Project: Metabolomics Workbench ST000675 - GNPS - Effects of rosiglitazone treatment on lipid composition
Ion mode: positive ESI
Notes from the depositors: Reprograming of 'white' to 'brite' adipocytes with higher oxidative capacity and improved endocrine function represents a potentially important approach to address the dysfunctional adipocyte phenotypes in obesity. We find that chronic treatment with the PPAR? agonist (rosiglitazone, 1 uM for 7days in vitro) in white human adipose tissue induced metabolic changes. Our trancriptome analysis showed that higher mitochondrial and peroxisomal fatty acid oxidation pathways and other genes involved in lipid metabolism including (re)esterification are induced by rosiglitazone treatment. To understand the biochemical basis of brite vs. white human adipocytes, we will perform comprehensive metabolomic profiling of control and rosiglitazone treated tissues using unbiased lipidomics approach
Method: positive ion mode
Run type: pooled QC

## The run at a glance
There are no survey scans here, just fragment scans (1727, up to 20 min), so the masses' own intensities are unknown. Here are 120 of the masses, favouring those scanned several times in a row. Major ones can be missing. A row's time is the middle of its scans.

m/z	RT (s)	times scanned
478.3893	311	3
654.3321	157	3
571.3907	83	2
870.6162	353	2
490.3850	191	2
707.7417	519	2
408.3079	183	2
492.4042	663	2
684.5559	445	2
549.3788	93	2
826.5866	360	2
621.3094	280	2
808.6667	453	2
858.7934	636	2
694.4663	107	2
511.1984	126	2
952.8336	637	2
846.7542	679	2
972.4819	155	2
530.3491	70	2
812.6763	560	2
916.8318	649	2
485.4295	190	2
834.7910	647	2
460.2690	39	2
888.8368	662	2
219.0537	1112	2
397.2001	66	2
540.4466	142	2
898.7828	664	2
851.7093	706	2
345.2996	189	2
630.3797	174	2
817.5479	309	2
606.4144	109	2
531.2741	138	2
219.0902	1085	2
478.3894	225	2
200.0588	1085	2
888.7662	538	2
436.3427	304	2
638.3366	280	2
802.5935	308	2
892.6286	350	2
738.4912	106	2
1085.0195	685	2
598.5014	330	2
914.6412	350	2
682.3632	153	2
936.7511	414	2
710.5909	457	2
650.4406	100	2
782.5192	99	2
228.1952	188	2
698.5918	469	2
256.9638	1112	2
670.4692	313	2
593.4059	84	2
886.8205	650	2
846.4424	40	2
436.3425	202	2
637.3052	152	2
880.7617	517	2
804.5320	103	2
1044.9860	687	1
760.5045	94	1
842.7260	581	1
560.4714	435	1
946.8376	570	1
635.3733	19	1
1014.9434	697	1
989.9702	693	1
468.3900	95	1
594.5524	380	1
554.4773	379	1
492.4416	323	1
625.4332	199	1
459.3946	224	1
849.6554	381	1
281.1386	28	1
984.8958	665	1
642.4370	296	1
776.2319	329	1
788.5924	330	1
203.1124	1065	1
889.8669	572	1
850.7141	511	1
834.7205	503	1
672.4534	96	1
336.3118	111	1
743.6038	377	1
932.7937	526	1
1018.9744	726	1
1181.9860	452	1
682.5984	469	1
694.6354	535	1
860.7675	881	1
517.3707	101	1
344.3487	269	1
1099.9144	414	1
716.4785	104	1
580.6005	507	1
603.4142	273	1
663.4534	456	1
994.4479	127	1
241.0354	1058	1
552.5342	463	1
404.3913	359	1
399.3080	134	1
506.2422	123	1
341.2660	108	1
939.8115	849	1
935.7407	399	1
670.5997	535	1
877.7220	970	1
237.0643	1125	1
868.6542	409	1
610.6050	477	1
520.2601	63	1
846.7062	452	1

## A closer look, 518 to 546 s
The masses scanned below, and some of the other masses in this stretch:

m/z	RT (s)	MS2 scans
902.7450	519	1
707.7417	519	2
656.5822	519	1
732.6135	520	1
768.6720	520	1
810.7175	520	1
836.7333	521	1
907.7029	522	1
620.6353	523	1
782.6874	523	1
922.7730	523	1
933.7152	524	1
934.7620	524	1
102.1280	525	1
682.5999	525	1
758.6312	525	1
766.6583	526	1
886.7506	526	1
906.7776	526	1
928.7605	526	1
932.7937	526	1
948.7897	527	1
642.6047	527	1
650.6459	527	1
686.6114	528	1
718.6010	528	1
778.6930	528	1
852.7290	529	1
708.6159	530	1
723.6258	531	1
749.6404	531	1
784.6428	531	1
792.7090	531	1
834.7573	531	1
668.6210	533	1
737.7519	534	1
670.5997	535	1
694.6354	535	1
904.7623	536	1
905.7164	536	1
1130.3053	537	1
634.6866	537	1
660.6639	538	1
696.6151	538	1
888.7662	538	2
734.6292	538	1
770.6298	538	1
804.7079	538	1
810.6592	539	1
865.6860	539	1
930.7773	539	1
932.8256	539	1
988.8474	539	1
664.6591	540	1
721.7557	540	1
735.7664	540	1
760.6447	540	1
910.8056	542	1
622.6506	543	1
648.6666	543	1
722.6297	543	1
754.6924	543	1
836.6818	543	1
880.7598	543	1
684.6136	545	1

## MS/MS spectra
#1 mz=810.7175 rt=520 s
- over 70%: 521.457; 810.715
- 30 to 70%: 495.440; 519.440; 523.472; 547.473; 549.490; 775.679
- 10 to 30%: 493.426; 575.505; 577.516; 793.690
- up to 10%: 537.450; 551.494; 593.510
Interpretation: Best ion formula, uncertain: C49H96NO7+.
Annotated peaks: 810.715 C49H96NO7+ (precursor); 793.690 C49H93O7+ loss of NH3; 775.679 C49H91O6+ loss of H2O + NH3; 549.490 C35H65O4+; 537.450 C33H61O5+; 523.472 C33H63O4+; 521.457 C33H61O4+; 495.440 C31H59O4+; 493.426 C31H57O4+

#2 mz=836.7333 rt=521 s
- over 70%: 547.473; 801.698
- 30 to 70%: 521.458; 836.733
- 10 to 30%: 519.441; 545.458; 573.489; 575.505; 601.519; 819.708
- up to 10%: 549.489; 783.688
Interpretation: Best ion formula, uncertain: C51H98NO7+.
Annotated peaks: 836.733 C51H98NO7+ (precursor); 819.708 C51H95O7+ loss of NH3; 801.698 C51H93O6+ loss of H2O + NH3; 783.688 C51H91O5+ loss of 2 H2O + NH3; 575.505 C37H67O4+; 549.489 C35H65O4+; 547.473 C35H63O4+; 521.458 C33H61O4+; 519.441 C33H59O4+

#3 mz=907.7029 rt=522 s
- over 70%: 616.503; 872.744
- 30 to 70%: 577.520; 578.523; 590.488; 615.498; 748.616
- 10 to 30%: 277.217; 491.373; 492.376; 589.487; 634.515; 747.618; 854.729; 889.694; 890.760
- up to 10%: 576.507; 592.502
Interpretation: Ion formula C55H96NaO8+; adduct and structure open. This ion alone may not settle the call. Estimated probability 0.93.
Annotated peaks: 889.694 C55H94NaO7+ loss of H2O; 747.618 C46H83O7+; 589.487 C37H65O5+; 277.217 C18H29O2+

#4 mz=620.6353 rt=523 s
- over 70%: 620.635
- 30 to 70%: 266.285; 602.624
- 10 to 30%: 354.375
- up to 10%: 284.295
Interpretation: Ion formula C41H82NO2+; adduct and structure open. Estimated probability 1.00.
Annotated peaks: 620.635 C41H82NO2+ (precursor); 602.624 C41H80NO+ loss of H2O; 354.375 C23H48NO+; 284.295 C18H38NO+; 266.285 C18H36N+

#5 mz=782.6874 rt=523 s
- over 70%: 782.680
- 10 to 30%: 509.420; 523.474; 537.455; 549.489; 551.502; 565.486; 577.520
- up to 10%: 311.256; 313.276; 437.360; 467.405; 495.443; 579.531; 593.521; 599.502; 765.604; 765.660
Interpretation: Mass differences fit NH3 to 765.660. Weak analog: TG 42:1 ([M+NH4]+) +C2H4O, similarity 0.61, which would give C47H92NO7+.

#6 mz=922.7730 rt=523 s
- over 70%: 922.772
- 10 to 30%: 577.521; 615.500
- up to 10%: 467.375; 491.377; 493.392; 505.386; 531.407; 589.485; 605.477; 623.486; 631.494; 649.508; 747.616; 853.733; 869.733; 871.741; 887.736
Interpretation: Best ion formula, uncertain: C55H104NO9+.
Annotated peaks: 922.772 C55H104NO9+ (precursor); 887.736 C55H99O8+ loss of H2O + NH3; 747.616 C46H83O7+; 649.508 C39H69O7+; 623.486 C37H67O7+; 605.477 C37H65O6+; 589.485 C37H65O5+; 577.521 C37H69O4+; 505.386 C38H49+; 493.392 C30H53O5+; 467.375 C28H51O5+

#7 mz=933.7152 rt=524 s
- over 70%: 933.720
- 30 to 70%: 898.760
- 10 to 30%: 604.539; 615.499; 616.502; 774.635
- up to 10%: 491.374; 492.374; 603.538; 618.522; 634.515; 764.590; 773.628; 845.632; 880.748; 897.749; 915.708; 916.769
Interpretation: Ion formula C57H98NaO8+; adduct and structure open. This ion alone may not settle the call. Estimated probability 0.97.
Annotated peaks: 933.720 C57H98NaO8+ (precursor); 915.708 C57H96NaO7+ loss of H2O; 845.632 C52H86NaO7+ loss of C5H12O

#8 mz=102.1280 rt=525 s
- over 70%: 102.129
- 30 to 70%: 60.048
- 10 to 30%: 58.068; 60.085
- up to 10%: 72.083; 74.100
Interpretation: Best ion formula, uncertain: C6H16N+. Possibly formed in the source.

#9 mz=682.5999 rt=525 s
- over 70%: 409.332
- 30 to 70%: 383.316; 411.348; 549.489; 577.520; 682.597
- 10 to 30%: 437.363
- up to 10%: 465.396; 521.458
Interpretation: [M+NH4]+ of TG 38:1, C41H76O6 (rule-based lipid annotation).
Annotated peaks: 682.597 C41H80NO6+ (precursor); 577.520 C37H69O4+; 549.489 C35H65O4+; 521.458 C33H61O4+; 465.396 C29H53O4+; 437.363 C27H49O4+; 411.348 C25H47O4+; 409.332 C25H45O4+; 383.316 C23H43O4+

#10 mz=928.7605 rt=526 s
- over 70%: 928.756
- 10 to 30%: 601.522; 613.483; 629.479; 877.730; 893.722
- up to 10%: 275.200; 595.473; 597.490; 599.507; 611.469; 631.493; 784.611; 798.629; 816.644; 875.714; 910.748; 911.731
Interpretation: Mass differences fit H2O + NH3 to 893.722. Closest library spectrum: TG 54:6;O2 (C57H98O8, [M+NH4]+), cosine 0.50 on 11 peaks; too weak to name it.

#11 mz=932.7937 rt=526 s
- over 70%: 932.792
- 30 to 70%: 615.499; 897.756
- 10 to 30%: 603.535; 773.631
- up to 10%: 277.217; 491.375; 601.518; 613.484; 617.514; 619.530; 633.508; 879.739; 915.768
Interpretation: Best ion formula, uncertain: C57H106NO8+.
Annotated peaks: 932.792 C57H106NO8+ (precursor); 915.768 C57H103O8+ loss of NH3; 897.756 C57H101O7+ loss of H2O + NH3; 773.631 C48H85O7+; 633.508 C39H69O6+; 619.530 C39H71O5+; 617.514 C39H69O5+; 615.499 C39H67O5+; 603.535 C39H71O4+; 601.518 C39H69O4+; 491.375 C30H51O5+; 277.217 C18H29O2+

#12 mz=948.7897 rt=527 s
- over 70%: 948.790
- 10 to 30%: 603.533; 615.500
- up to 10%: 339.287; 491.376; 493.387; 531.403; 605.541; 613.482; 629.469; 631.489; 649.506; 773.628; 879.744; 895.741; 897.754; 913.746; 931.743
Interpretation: Best ion formula, uncertain: C57H106NO9+.
Annotated peaks: 948.790 C57H106NO9+ (precursor); 895.741 C57H99O7+ loss of 2 H2O + NH3; 773.628 C48H85O7+; 649.506 C39H69O7+; 615.500 C39H67O5+; 603.533 C39H71O4+; 531.403 C33H55O5+; 491.376 C30H51O5+

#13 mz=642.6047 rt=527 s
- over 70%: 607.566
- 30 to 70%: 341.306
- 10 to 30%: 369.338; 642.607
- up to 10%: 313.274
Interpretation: Fragments are those of a diacylglycerol. Mass fits DG 18:0_18:0, C39H76O5, as [M+NH4]+.
Annotated peaks: 642.607 C39H80NO5+ (precursor); 607.566 C39H75O4+ loss of H2O + NH3; 369.338 C23H45O3+; 341.306 C21H41O3+; 313.274 C19H37O3+

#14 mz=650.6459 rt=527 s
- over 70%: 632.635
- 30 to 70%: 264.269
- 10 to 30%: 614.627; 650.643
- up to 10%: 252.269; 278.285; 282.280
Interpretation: ceramide; Cer 18:1;O2/24:0; C42H83NO3; [M+H]+. Double-bond positions are not determined.
Annotated peaks: 650.643 C42H84NO3+ (precursor); 632.635 C42H82NO2+ loss of H2O; 614.627 C42H80NO+ loss of 2 H2O; 282.280 C18H36NO+; 278.285 C19H36N+; 264.269 C18H34N+; 252.269 C17H34N+

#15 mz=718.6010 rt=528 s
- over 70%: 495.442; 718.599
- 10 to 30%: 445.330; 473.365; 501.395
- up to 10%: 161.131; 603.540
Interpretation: [M+NH4]+ of C44H76O6; a weak lead is (3-hexadecanoyloxy-2-octadecanoyloxypropyl) benzoate, CCCCCCCCCCCCCCCCCC(=O)OC(COC(=O)CCCCCCCCCCCCCCC)COC(=O)c1ccccc1 or something close to it. Estimated probability 0.51.
Annotated peaks: 718.599 C44H80NO6+ (precursor); 501.395 C32H53O4+; 495.442 C31H59O4+; 473.365 C30H49O4+; 445.330 C28H45O4+

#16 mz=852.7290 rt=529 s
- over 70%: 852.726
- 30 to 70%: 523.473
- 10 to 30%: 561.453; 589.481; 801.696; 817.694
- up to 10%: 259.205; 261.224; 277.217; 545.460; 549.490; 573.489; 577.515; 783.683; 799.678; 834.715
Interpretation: Best ion formula, uncertain: C51H98NO8+.

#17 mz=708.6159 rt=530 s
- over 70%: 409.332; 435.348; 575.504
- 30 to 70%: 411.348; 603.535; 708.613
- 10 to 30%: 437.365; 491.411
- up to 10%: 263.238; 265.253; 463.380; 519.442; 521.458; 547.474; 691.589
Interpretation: [M+NH4]+ of TG 40:2, C43H78O6 (rule-based lipid annotation).
Annotated peaks: 708.613 C43H82NO6+ (precursor); 691.589 C43H79O6+ loss of NH3; 603.535 C39H71O4+; 575.504 C37H67O4+; 547.474 C35H63O4+; 521.458 C33H61O4+; 519.442 C33H59O4+; 491.411 C31H55O4+; 463.380 C29H51O4+; 437.365 C27H49O4+; 435.348 C27H47O4+; 411.348 C25H47O4+; 409.332 C25H45O4+; 265.253 C18H33O+; 263.238 C18H31O+

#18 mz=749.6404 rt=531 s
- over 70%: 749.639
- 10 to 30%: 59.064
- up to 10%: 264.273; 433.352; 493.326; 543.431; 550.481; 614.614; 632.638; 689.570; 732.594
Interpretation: Ion formula C45H85N2O6+; adduct and structure open. This ion alone may not settle the call.

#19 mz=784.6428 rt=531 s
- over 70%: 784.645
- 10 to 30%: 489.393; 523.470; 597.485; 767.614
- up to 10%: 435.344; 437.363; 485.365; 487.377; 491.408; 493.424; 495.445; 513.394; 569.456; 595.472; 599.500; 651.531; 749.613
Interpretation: Level 3: TG 46:6 | C49H82O6 | [M+NH4]+. Only the total of carbons and double bonds is known.
Annotated peaks: 784.645 C49H86NO6+ (precursor); 749.613 C49H81O5+ loss of H2O + NH3; 595.472 C39H63O4+; 569.456 C37H61O4+; 513.394 C33H53O4+; 493.424 C31H57O4+; 491.408 C31H55O4+; 489.393 C31H53O4+; 487.377 C31H51O4+; 485.365 C31H49O4+; 437.363 C27H49O4+

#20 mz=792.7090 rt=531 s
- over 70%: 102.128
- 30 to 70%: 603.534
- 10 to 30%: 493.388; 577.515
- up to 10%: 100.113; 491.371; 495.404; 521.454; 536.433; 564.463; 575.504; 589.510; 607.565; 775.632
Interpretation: Best ion formula, uncertain: C49H94NO6+. Estimated probability 0.87.
Annotated peaks: 607.565 C39H75O4+; 603.534 C39H71O4+; 575.504 C37H67O4+; 564.463 C34H62NO5+; 536.433 C32H58NO5+; 495.404 C30H55O5+; 493.388 C30H53O5+

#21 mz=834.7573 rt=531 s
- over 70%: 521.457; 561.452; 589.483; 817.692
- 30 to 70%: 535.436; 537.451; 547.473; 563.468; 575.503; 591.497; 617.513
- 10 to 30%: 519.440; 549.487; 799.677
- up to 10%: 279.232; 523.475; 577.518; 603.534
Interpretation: triacylglycerol; TG 49:2; C52H96O6; [M+NH4]+.
Annotated peaks: 603.534 C39H71O4+; 591.497 C37H67O5+; 577.518 C37H69O4+; 575.503 C37H67O4+; 563.468 C35H63O5+; 549.487 C35H65O4+; 547.473 C35H63O4+; 537.451 C33H61O5+; 535.436 C33H59O5+; 523.475 C33H63O4+; 521.457 C33H61O4+; 519.440 C33H59O4+; 279.232 C18H31O2+

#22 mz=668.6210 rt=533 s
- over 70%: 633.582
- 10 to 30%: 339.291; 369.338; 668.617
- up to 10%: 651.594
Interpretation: Level 3: DG 18:1_20:0 | C41H78O5 | [M+NH4]+. Double-bond positions are not determined.
Annotated peaks: 668.617 C41H82NO5+ (precursor); 651.594 C41H79O5+ loss of NH3; 633.582 C41H77O4+ loss of H2O + NH3; 369.338 C23H45O3+; 339.291 C21H39O3+

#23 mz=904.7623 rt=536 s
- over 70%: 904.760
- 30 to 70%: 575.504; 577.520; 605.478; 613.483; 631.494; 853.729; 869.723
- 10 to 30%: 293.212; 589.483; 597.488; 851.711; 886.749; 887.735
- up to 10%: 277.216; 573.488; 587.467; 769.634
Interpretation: Best ion formula, uncertain: C55H102NO8+.
Annotated peaks: 904.760 C55H102NO8+ (precursor); 887.735 C55H99O8+ loss of NH3; 886.749 C55H100NO7+ loss of H2O; 869.723 C55H97O7+ loss of H2O + NH3; 851.711 C55H95O6+ loss of 2 H2O + NH3; 631.494 C39H67O6+; 605.478 C37H65O6+; 589.483 C37H65O5+; 587.467 C37H63O5+; 577.520 C37H69O4+; 575.504 C37H67O4+; 573.488 C37H65O4+; 293.212 C18H29O3+; 277.216 C18H29O2+

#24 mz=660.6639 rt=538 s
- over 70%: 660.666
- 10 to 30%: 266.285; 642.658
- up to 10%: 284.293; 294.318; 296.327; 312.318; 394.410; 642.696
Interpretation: Likely formula C44H87NO3 ([M+H-H2O]+, ion C44H86NO2+). Estimated probability 0.74.
Structure candidates for C44H85NO2 [M+H]+, most likely first: Cer(m18:1(4E)/26:1(17Z)), CCCCCCCCC=CCCCCCCCCCCCCCCCC(=O)NC(C)C(O)C=CCCCCCCCCCCCCC, p=11%; not listed, p=89%
Annotated peaks: 660.666 C44H86NO2+ (precursor); 642.658 C44H84NO+ loss of H2O; 294.318 C20H40N+; 266.285 C18H36N+

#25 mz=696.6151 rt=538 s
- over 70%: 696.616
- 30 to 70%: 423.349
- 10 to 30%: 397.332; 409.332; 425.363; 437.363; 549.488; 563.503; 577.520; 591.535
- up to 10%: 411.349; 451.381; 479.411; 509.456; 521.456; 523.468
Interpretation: triacylglycerol; TG 39:1; C42H78O6; [M+NH4]+.
Annotated peaks: 696.616 C42H82NO6+ (precursor); 591.535 C38H71O4+; 577.520 C37H69O4+; 563.503 C36H67O4+; 549.488 C35H65O4+; 521.456 C33H61O4+; 509.456 C32H61O4+; 479.411 C30H55O4+; 451.381 C28H51O4+; 437.363 C27H49O4+; 425.363 C26H49O4+; 423.349 C26H47O4+; 411.349 C25H47O4+; 409.332 C25H45O4+; 397.332 C24H45O4+

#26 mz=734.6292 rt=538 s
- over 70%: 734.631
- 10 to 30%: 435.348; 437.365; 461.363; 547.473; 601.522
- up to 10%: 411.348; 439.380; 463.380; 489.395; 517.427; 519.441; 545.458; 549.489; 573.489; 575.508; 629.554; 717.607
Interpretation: Lipid: TG 42:3 (C45H80O6, [M+NH4]+).
Annotated peaks: 734.631 C45H84NO6+ (precursor); 717.607 C45H81O6+ loss of NH3; 629.554 C41H73O4+; 601.522 C39H69O4+; 575.508 C37H67O4+; 573.489 C37H65O4+; 549.489 C35H65O4+; 547.473 C35H63O4+; 545.458 C35H61O4+; 519.441 C33H59O4+; 517.427 C33H57O4+; 489.395 C31H53O4+; 463.380 C29H51O4+; 461.363 C29H49O4+; 439.380 C27H51O4+; 437.365 C27H49O4+; 435.348 C27H47O4+; 411.348 C25H47O4+

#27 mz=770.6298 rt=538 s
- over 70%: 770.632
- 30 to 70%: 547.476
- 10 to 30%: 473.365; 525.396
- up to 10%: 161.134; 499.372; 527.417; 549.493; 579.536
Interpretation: Best ion formula, uncertain: C48H84NO6+. Estimated probability 0.74.
Annotated peaks: 770.632 C48H84NO6+ (precursor); 579.536 C37H71O4+; 525.396 C34H53O4+; 473.365 C30H49O4+

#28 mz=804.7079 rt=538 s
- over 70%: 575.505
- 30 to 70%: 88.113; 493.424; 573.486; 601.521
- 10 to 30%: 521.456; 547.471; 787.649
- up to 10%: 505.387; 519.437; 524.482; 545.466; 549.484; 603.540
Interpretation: Ion formula C50H94NO6+; adduct and structure open. Estimated probability 0.98.
Annotated peaks: 603.540 C39H71O4+; 601.521 C39H69O4+; 575.505 C37H67O4+; 573.486 C37H65O4+; 547.471 C35H63O4+; 521.456 C33H61O4+; 493.424 C31H57O4+

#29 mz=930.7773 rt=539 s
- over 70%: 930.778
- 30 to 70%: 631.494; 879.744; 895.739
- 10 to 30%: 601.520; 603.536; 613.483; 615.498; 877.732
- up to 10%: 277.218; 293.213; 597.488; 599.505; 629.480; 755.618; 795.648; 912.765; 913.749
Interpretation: Best ion formula, uncertain: C57H104NO8+.
Annotated peaks: 930.778 C57H104NO8+ (precursor); 913.749 C57H101O8+ loss of NH3; 912.765 C57H102NO7+ loss of H2O; 895.739 C57H99O7+ loss of H2O + NH3; 877.732 C57H97O6+ loss of 2 H2O + NH3; 755.618 C48H83O6+; 631.494 C39H67O6+; 629.480 C39H65O6+; 615.498 C39H67O5+; 613.483 C39H65O5+; 603.536 C39H71O4+; 601.520 C39H69O4+; 599.505 C39H67O4+; 597.488 C39H65O4+; 293.213 C18H29O3+; 277.218 C18H29O2+

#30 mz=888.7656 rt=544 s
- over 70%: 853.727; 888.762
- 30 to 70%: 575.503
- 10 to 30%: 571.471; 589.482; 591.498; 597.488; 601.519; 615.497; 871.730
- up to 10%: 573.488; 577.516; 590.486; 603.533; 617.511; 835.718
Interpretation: Likely formula C55H98O7 ([M+NH4]+, ion C55H102NO7+). Estimated probability 0.97. Class: Glycerolipids.
Annotated peaks: 888.762 C55H102NO7+ (precursor); 853.727 C55H97O6+ loss of H2O + NH3; 835.718 C55H95O5+ loss of 2 H2O + NH3; 615.497 C39H67O5+; 603.533 C39H71O4+; 601.519 C39H69O4+; 591.498 C37H67O5+; 589.482 C37H65O5+; 575.503 C37H67O4+; 573.488 C37H65O4+; 571.471 C37H63O4+

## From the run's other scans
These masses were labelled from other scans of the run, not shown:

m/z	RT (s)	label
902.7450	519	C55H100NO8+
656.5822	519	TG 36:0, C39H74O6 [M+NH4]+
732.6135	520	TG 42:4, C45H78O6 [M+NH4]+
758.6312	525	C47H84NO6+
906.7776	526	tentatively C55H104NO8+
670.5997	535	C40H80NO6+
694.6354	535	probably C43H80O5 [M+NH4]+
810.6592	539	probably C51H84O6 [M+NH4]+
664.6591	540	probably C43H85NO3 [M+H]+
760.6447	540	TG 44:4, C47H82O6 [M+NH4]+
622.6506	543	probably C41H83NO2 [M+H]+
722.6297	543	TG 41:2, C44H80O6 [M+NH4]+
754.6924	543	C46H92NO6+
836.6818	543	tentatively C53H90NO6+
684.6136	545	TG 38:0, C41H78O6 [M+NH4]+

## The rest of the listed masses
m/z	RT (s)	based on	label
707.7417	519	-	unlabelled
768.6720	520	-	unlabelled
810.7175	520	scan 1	tentatively C49H96NO7+
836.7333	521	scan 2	tentatively C51H98NO7+
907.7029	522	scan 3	probably C55H96NaO8+
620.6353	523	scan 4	C41H82NO2+
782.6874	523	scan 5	unlabelled
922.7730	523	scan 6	tentatively C55H104NO9+
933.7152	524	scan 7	probably C57H98NaO8+
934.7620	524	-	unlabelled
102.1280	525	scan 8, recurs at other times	tentatively C6H16N+ (perhaps background, or a peak's tail)
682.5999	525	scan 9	TG 38:1, C41H76O6 [M+NH4]+
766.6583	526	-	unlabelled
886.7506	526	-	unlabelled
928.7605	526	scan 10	unlabelled
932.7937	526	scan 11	tentatively C57H106NO8+
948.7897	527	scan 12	tentatively C57H106NO9+
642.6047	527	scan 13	DG 18:0_18:0, C39H76O5 [M+NH4]+
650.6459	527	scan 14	Cer 18:1;O2/24:0, C42H83NO3 [M+H]+
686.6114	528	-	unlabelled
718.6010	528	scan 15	tentatively (3-hexadecanoyloxy-2-octadecanoyloxypropyl) benzoate or an isomer, C44H76O6 [M+NH4]+
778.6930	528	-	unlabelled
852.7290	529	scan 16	tentatively C51H98NO8+
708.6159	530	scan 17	TG 40:2, C43H78O6 [M+NH4]+
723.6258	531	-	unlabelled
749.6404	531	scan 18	probably C45H85N2O6+
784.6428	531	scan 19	TG 46:6, C49H82O6 [M+NH4]+
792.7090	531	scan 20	tentatively C49H94NO6+
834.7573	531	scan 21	TG 49:2, C52H96O6 [M+NH4]+
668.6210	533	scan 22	DG 18:1_20:0, C41H78O5 [M+NH4]+
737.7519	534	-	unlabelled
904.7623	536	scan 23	tentatively C55H102NO8+
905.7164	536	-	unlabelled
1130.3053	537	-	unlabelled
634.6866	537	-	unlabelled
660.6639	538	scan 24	probably C44H87NO3 [M+H-H2O]+
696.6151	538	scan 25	TG 39:1, C42H78O6 [M+NH4]+
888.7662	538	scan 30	probably C55H98O7 [M+NH4]+
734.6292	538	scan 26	TG 42:3, C45H80O6 [M+NH4]+
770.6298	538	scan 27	tentatively C48H84NO6+
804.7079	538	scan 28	C50H94NO6+
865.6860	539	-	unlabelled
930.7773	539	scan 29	tentatively C57H104NO8+
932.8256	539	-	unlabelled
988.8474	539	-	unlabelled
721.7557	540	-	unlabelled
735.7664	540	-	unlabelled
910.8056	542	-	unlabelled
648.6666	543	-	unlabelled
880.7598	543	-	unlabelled